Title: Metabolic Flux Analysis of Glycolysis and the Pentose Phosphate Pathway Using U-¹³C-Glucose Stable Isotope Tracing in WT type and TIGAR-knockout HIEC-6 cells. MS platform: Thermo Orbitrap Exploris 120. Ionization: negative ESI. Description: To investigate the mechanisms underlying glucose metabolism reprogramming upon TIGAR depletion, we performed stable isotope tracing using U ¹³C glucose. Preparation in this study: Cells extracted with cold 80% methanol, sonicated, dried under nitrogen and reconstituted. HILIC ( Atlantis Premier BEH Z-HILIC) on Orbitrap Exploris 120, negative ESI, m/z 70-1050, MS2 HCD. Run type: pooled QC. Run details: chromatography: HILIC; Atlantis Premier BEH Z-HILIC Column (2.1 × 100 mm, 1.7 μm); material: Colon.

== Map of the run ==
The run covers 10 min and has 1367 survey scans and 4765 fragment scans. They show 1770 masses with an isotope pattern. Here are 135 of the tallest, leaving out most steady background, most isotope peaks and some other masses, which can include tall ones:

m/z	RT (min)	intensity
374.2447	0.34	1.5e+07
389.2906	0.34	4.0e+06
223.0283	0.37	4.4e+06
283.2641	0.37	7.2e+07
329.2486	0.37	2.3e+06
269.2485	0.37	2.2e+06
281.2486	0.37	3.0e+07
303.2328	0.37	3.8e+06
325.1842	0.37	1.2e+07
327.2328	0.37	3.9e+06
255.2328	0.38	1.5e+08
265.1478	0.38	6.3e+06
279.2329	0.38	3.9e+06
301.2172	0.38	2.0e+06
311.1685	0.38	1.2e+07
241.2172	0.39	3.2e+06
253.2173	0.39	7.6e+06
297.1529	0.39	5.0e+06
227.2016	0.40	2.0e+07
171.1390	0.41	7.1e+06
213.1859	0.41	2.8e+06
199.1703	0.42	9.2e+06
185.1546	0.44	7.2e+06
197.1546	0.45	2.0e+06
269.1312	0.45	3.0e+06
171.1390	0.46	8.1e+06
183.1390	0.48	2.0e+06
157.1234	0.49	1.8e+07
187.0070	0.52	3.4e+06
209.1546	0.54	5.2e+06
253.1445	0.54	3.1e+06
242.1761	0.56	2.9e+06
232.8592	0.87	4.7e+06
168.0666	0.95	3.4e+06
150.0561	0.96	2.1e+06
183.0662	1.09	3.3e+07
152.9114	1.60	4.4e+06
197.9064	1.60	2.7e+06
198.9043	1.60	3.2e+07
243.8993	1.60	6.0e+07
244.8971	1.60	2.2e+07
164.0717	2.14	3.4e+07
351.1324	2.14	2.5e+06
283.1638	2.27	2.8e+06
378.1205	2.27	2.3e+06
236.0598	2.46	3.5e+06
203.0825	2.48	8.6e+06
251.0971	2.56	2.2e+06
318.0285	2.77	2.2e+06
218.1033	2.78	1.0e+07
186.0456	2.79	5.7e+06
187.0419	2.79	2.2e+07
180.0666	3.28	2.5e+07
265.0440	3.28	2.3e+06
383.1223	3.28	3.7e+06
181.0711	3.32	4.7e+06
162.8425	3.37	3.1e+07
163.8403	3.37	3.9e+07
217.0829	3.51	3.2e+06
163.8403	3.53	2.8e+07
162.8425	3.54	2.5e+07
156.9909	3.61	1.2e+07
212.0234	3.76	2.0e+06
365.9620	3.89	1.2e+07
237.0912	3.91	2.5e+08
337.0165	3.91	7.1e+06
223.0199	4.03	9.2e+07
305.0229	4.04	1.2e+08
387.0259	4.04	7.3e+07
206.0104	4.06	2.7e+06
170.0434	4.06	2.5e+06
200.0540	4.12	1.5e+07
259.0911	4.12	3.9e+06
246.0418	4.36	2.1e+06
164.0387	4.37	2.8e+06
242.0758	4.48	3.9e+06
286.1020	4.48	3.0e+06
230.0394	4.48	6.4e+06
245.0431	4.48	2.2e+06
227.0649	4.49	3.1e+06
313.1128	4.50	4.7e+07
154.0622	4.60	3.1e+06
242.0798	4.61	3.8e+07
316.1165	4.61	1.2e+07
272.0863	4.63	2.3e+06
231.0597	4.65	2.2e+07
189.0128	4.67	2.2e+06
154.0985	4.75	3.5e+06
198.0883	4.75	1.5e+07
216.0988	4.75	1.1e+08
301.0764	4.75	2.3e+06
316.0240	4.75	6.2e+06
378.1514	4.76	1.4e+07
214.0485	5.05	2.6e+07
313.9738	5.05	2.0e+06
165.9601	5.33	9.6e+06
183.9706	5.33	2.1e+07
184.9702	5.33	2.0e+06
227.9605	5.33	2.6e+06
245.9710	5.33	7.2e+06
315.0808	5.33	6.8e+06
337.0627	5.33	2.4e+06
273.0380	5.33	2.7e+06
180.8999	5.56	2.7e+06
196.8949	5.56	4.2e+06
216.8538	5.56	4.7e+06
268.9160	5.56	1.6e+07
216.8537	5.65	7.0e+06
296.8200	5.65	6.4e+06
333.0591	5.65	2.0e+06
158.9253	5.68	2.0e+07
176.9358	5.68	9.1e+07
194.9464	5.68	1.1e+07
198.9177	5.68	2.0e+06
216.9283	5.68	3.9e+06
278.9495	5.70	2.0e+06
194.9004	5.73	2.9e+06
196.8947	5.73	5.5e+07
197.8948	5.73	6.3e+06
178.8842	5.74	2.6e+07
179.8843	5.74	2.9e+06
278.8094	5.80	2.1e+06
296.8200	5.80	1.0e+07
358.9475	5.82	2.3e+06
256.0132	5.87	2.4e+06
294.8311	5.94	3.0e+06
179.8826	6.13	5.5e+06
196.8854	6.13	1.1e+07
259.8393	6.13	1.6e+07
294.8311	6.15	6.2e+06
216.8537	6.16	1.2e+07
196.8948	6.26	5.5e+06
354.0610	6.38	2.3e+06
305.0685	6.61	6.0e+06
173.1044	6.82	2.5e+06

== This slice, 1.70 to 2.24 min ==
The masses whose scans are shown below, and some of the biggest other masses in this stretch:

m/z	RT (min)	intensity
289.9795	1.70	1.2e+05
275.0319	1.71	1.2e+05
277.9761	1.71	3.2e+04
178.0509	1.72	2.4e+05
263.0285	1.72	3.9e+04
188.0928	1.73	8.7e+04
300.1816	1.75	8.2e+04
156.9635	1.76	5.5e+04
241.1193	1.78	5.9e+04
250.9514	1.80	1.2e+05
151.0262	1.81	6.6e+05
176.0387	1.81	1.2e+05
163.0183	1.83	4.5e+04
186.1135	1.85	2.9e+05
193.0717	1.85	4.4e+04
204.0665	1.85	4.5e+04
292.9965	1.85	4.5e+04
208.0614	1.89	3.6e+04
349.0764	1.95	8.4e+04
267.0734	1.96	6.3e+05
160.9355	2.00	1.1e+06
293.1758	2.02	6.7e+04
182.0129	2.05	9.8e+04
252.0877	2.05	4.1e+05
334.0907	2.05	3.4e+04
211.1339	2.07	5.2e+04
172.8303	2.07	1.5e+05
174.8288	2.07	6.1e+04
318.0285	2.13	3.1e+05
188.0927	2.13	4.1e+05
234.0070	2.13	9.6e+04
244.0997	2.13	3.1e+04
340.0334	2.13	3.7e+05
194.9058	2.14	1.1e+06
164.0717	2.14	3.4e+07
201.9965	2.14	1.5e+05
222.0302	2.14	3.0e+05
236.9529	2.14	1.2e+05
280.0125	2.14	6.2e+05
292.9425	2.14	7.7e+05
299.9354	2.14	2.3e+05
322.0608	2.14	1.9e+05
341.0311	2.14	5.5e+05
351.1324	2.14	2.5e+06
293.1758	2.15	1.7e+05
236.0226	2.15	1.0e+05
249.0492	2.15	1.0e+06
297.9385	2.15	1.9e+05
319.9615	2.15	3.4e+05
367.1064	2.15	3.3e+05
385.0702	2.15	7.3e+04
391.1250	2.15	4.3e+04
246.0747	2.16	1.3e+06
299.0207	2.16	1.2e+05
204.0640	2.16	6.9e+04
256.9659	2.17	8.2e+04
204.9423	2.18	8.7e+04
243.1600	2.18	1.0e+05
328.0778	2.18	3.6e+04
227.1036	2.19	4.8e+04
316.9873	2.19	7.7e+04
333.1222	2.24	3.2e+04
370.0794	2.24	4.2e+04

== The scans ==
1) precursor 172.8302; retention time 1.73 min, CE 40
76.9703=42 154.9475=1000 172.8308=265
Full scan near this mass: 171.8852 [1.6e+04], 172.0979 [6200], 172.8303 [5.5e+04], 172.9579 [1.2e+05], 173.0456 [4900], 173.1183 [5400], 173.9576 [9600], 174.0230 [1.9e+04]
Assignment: Likely inorganic or metal-containing ion. A better scan would help confirm this. (p = 0.78) The spectrum may be mixed.

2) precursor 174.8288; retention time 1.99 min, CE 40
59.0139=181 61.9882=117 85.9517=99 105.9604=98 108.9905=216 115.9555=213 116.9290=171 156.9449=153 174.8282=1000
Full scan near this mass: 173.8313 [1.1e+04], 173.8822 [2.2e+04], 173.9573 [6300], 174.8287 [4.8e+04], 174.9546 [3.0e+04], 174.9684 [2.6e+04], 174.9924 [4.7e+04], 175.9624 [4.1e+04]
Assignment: Likely inorganic or metal-containing ion. (p = 0.65) The spectrum may be mixed.

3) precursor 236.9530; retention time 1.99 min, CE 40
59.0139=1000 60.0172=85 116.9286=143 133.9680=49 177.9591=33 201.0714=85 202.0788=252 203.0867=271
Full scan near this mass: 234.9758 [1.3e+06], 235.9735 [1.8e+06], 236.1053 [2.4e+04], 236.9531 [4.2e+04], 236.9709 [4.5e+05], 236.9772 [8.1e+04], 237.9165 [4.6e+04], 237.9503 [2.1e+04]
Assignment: Formula candidates: C6H5O6S2-, score 0.40. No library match. The spectrum may be mixed.

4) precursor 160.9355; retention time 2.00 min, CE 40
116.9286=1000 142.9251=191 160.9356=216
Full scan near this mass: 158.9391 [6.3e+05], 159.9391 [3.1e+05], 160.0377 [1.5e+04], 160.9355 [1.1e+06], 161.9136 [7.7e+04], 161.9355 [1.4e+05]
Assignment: Likely inorganic or metal-containing ion. (p = 0.80)

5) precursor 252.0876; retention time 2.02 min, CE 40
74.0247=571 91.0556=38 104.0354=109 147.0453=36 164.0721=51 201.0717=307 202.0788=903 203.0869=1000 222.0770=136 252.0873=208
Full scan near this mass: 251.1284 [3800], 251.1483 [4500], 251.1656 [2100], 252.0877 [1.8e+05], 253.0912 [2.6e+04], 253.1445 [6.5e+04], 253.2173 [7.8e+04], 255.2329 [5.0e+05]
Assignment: Likely formula C12H15NO5 ([M-H]-, ion C12H14NO5-). Much of the strong signal is not assigned to this ion.

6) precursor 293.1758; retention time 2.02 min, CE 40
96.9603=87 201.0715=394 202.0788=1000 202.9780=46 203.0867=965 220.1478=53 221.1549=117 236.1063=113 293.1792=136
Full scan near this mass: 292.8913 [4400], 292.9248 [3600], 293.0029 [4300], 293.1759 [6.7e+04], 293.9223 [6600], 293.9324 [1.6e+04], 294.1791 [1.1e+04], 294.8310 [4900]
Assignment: Ion formula probably C17H25O4-. Much of the strong signal is not assigned to this ion.

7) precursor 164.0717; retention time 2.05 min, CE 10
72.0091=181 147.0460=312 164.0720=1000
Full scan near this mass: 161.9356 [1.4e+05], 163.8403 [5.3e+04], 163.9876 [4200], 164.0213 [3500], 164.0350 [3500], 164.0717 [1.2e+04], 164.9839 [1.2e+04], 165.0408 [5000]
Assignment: [M-H]- of C9H11NO2: Phenylalanine, NC(Cc1ccccc1)C(=O)O, or an isomer much like it. (p = 0.96).
Assigned peaks:
- m/z 164.0720 C9H10NO2- precursor
- m/z 147.0460 C9H7O2- (NH3 lost)
- m/z 72.0091 C2H2NO2- (C7H8 lost)
Chance of each structure for C9H11NO2 [M-H]-:
- Phenylalanine, NC(Cc1ccccc1)C(=O)O 48%
- none of these 52%

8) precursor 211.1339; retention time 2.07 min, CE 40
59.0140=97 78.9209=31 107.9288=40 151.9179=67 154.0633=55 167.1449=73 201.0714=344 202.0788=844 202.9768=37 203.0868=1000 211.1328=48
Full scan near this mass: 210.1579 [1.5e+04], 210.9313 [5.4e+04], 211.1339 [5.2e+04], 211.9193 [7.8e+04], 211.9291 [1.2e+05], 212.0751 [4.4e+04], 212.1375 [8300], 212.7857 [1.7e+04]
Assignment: Likely formula C12H20O3 ([M-H]-, ion C12H19O3-). Much of the strong signal is not assigned to this ion. The spectrum may be mixed.

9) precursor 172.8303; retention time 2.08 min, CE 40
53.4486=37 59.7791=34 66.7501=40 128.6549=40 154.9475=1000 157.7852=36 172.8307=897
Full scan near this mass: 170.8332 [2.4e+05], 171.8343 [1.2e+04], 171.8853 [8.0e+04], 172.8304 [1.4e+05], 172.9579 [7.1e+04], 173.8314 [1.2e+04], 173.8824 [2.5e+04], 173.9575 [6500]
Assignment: Likely inorganic or metal-containing ion. A better scan would help confirm this. (p = 0.78)

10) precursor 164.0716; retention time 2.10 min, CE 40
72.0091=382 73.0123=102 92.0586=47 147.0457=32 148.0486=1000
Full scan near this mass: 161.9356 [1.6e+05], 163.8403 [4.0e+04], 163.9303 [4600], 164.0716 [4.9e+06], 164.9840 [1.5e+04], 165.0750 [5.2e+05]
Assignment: The ion is C9H10NO2-. Much of the strong signal is not assigned to this ion.

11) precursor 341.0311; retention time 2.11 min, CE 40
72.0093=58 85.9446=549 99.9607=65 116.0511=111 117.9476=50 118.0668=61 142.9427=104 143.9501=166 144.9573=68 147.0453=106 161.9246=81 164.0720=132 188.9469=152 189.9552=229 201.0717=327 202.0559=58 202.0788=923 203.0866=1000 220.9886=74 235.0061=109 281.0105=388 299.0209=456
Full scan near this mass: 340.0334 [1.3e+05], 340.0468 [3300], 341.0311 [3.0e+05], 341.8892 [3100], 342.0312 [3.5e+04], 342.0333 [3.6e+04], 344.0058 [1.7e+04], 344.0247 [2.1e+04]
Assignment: Neutral losses: C2H2O to 299.0209, C2H4O2 to 281.0105. No formula scored well. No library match.

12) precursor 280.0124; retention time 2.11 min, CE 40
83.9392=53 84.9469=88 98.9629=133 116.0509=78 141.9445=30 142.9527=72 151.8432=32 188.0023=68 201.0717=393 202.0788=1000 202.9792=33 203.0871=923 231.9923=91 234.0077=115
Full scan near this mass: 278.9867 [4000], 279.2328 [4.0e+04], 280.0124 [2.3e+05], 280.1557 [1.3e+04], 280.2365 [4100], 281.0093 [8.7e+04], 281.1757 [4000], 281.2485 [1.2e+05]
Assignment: Neutral losses: CH2O2 to 234.0077. No formula scored well. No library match.

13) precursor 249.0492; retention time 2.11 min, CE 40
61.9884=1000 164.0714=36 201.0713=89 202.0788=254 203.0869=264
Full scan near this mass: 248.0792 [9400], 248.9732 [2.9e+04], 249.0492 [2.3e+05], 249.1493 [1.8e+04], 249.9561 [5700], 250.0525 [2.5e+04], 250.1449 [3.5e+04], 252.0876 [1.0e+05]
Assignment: Formula candidates: C4H14N2O8P-, score 0.17. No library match.

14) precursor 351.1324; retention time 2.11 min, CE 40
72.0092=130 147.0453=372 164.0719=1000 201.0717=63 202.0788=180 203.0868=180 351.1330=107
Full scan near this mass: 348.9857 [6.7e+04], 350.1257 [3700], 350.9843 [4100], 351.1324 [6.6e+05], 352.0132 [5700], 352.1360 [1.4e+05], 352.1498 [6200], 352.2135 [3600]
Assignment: Comes out with scan 7, and the two masses fit one molecule, C9H11NO2, as [M-H]- there and [2M+Na-2H]- here. Going by this scan only: Formula candidates: C18H18F3N2O2-, score 0.87. If right, neutral C18H19F3N2O2, [M-H]-. Under C18H18F3N2O2-: assigned ions: 164.0719 C9H10NO2-, 147.0453 C9H7O2-, 72.0092 C2H2NO2-. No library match.

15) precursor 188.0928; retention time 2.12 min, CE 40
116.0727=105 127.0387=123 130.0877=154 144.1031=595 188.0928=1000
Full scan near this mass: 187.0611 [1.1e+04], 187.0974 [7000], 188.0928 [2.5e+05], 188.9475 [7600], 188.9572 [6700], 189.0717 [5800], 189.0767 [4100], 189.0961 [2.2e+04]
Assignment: Likely formula C8H15NO4 ([M-H]-, ion C8H14NO4-). (p = 0.92).
Assigned peaks:
- m/z 188.0928 C8H14NO4- precursor
- m/z 144.1031 C7H14NO2- (CO2 lost)
- m/z 130.0877 C6H12NO2- (C2H2O2 lost)
- m/z 116.0727 C5H10NO2- (C3H4O2 lost)
Chance of each structure for C8H15NO4 [M-H]-:
- 1-carboxyethylvaline, CC(NC(C(=O)O)C(C)C)C(=O)O 28%
- 2-[butyl(carboxymethyl)amino]acetic acid, CCCCN(CC(=O)O)CC(=O)O 6%
- none of these 66%

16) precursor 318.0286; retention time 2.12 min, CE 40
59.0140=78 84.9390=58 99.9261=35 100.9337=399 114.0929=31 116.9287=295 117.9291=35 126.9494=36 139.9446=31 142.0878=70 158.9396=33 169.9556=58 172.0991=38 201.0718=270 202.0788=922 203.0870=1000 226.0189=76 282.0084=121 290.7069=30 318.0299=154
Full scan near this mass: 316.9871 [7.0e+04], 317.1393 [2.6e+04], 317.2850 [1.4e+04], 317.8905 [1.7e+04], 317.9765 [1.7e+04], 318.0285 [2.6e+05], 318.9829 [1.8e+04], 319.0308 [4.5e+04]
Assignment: Neutral losses: 2 H2O to 282.0084. No formula scored well. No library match.

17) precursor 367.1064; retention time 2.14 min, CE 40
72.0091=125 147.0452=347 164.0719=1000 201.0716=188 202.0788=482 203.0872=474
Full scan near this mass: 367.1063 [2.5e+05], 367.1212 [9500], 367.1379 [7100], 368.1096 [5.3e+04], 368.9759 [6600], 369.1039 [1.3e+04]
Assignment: Formula candidates: C16H20N2O6P-, score 0.59. If right, neutral C16H21N2O6P, [M-H]-. Under C16H20N2O6P-: fragments: 164.0719 C9H10NO2-, 147.0452 C9H7O2-, 72.0091 C2H2NO2-. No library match.

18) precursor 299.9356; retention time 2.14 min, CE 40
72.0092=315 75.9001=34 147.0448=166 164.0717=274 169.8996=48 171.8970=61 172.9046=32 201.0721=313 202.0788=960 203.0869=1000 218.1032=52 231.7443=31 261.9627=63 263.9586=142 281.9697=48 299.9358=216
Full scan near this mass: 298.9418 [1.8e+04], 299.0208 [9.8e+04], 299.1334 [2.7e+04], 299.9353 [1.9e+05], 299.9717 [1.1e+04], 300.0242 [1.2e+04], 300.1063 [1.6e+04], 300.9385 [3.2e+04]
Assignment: Neutral losses: HCl to 263.9586. No formula scored well. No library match.

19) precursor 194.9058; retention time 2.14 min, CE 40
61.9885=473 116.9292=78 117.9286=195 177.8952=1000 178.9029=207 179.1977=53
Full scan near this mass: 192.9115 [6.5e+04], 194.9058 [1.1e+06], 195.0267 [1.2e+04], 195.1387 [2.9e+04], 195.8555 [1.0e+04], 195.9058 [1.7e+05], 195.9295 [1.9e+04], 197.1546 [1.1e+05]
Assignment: Likely inorganic or metal-containing ion. (p = 0.80)

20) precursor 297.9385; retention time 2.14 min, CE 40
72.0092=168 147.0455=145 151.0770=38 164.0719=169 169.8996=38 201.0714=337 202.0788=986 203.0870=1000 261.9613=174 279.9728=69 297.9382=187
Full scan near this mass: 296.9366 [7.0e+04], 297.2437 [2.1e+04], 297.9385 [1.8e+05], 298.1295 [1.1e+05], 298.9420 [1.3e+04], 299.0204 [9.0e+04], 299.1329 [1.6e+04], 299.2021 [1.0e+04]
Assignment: Neutral losses: HCl to 261.9613. No formula scored well. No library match.

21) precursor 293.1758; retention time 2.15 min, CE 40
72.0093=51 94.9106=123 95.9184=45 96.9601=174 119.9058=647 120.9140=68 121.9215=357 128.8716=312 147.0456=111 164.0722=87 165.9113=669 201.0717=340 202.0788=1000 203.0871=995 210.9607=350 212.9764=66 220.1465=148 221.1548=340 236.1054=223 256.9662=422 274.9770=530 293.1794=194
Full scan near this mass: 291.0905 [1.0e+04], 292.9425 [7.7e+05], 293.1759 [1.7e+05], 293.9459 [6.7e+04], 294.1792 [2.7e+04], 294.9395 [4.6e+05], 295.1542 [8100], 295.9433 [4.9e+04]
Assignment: Ion formula probably C17H25O4-. Much of the strong signal is not assigned to this ion. The spectrum may be mixed.

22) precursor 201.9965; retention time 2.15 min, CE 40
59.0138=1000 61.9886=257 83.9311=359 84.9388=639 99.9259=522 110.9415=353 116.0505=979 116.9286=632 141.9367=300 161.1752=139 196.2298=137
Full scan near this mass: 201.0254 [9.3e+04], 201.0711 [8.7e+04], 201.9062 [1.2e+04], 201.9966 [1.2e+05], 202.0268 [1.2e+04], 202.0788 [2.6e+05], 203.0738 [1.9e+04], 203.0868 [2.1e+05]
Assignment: No formula scored well. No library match. The spectrum may be mixed.

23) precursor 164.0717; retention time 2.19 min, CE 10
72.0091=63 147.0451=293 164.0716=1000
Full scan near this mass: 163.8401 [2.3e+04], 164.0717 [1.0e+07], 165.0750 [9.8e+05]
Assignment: [M-H]- of C9H11NO2: Phenylalanine, NC(Cc1ccccc1)C(=O)O, or an isomer much like it. (p = 0.96). Likely class: Carboxylic acids and derivatives.
Assigned peaks:
- m/z 164.0716 C9H10NO2- precursor
- m/z 147.0451 C9H7O2- (NH3 lost)
- m/z 72.0091 C2H2NO2- (C7H8 lost)
Chance of each structure for C9H11NO2 [M-H]-:
- Phenylalanine, NC(Cc1ccccc1)C(=O)O 48%
- none of these 52%

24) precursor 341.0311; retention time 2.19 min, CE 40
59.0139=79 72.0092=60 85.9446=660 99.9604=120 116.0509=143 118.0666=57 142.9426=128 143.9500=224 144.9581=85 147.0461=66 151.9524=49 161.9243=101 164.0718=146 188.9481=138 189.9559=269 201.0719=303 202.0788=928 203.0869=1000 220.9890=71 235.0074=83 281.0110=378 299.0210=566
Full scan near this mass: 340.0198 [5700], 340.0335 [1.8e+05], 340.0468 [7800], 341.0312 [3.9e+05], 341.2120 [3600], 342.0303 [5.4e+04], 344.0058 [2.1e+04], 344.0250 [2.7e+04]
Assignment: Neutral losses: C2H2O to 299.0210, C2H4O2 to 281.0110. No formula scored well. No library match.

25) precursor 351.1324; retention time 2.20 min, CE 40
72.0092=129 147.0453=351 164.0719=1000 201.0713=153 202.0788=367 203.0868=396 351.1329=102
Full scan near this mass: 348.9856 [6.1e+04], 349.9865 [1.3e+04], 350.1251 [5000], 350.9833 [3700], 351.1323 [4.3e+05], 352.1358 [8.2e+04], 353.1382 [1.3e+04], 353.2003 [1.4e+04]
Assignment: Appears at about the same time as scan 7, and the two masses fit one molecule, C9H11NO2, as [M-H]- there and [2M+Na-2H]- here. From this scan alone: Formula only (level 4): C18H19F3N2O2, [M-H]-.
Assigned peaks:
- m/z 351.1329 C18H18F3N2O2- precursor
- m/z 164.0719 C9H10NO2-
- m/z 147.0453 C9H7O2-
- m/z 72.0092 C2H2NO2-

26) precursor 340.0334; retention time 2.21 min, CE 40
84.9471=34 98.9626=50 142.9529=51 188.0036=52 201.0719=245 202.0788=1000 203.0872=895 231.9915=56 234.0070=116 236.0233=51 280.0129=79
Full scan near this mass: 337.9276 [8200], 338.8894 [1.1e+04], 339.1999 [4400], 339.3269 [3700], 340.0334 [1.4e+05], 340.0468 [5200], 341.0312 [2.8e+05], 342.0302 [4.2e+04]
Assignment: Formula candidates: C18H15BrNO-, score 0.08. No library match.

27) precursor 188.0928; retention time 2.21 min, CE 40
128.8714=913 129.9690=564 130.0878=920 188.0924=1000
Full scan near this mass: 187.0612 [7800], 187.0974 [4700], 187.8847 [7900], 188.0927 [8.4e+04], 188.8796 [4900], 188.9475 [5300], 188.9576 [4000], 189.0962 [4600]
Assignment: Likely formula C8H15NO4 ([M-H]-, ion C8H14NO4-).

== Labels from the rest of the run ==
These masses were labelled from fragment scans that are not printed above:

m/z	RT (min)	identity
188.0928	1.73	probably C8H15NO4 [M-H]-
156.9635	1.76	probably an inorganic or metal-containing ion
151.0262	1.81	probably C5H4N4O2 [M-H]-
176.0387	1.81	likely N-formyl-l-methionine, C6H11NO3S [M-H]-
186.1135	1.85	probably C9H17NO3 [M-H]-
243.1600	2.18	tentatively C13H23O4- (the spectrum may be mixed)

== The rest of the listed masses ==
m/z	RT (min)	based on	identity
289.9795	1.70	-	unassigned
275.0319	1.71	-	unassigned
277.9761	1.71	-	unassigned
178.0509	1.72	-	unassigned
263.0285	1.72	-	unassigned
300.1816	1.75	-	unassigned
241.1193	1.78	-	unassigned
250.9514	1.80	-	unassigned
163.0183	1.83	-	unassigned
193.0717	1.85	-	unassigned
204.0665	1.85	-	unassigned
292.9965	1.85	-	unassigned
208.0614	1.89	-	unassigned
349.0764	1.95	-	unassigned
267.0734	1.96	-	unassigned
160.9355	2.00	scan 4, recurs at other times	probably an inorganic or metal-containing ion (perhaps background, or a peak's tail)
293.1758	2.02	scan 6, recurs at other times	tentatively C17H25O4- (the spectrum may be mixed) (perhaps background, or a peak's tail)
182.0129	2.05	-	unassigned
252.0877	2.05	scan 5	probably C12H15NO5 [M-H]- (the spectrum may be mixed)
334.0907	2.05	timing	probably [M-H+CH3COONa]- of the molecule that gives 252.0877 (C12H15NO5)
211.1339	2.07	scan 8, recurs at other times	probably C12H20O3 [M-H]- (the spectrum may be mixed) (perhaps background, or a peak's tail)
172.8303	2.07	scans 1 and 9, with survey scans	probably an isotope peak of 170.8332
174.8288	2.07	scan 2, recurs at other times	probably an inorganic or metal-containing ion (perhaps background, or a peak's tail)
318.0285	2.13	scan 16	unassigned
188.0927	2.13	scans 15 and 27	probably C8H15NO4 [M-H]-
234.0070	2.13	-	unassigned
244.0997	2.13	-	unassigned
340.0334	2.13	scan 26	unassigned
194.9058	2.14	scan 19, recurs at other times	probably an inorganic or metal-containing ion (perhaps background, or a peak's tail)
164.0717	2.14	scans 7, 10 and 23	Phenylalanine or an isomer, C9H11NO2 [M-H]-
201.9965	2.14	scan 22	unassigned
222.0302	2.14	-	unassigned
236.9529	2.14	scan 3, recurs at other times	unassigned (perhaps background, or a peak's tail)
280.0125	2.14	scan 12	unassigned
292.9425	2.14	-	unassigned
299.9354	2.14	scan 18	unassigned
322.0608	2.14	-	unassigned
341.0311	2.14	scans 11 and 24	unassigned
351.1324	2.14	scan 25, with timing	probably C18H19F3N2O2 [M-H]-, though it may just be [2M+Na-2H]- of the molecule that gives 164.0717 (Phenylalanine or an isomer)
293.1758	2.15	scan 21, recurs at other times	tentatively C17H25O4- (the spectrum may be mixed) (perhaps background, or a peak's tail)
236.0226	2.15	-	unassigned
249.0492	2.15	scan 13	unassigned
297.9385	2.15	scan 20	unassigned
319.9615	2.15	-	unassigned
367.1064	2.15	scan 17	unassigned
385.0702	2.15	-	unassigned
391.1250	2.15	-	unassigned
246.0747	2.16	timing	probably [M-H+CH3COONa]- of the molecule that gives 164.0717 (Phenylalanine or an isomer)
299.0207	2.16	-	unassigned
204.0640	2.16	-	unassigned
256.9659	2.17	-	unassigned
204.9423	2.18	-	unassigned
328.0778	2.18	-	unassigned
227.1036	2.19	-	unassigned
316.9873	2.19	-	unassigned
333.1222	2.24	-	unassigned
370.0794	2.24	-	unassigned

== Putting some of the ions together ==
- At 2.05 min, 2 masses probably come from one molecule, C12H15NO5: 252.0877 [M-H]- and 334.0907 [M-H+CH3COONa]-.
- At 2.14 min, 2 masses probably come from one molecule, Phenylalanine or an isomer (C9H11NO2): 164.0717 [M-H]- and 246.0747 [M-H+CH3COONa]-.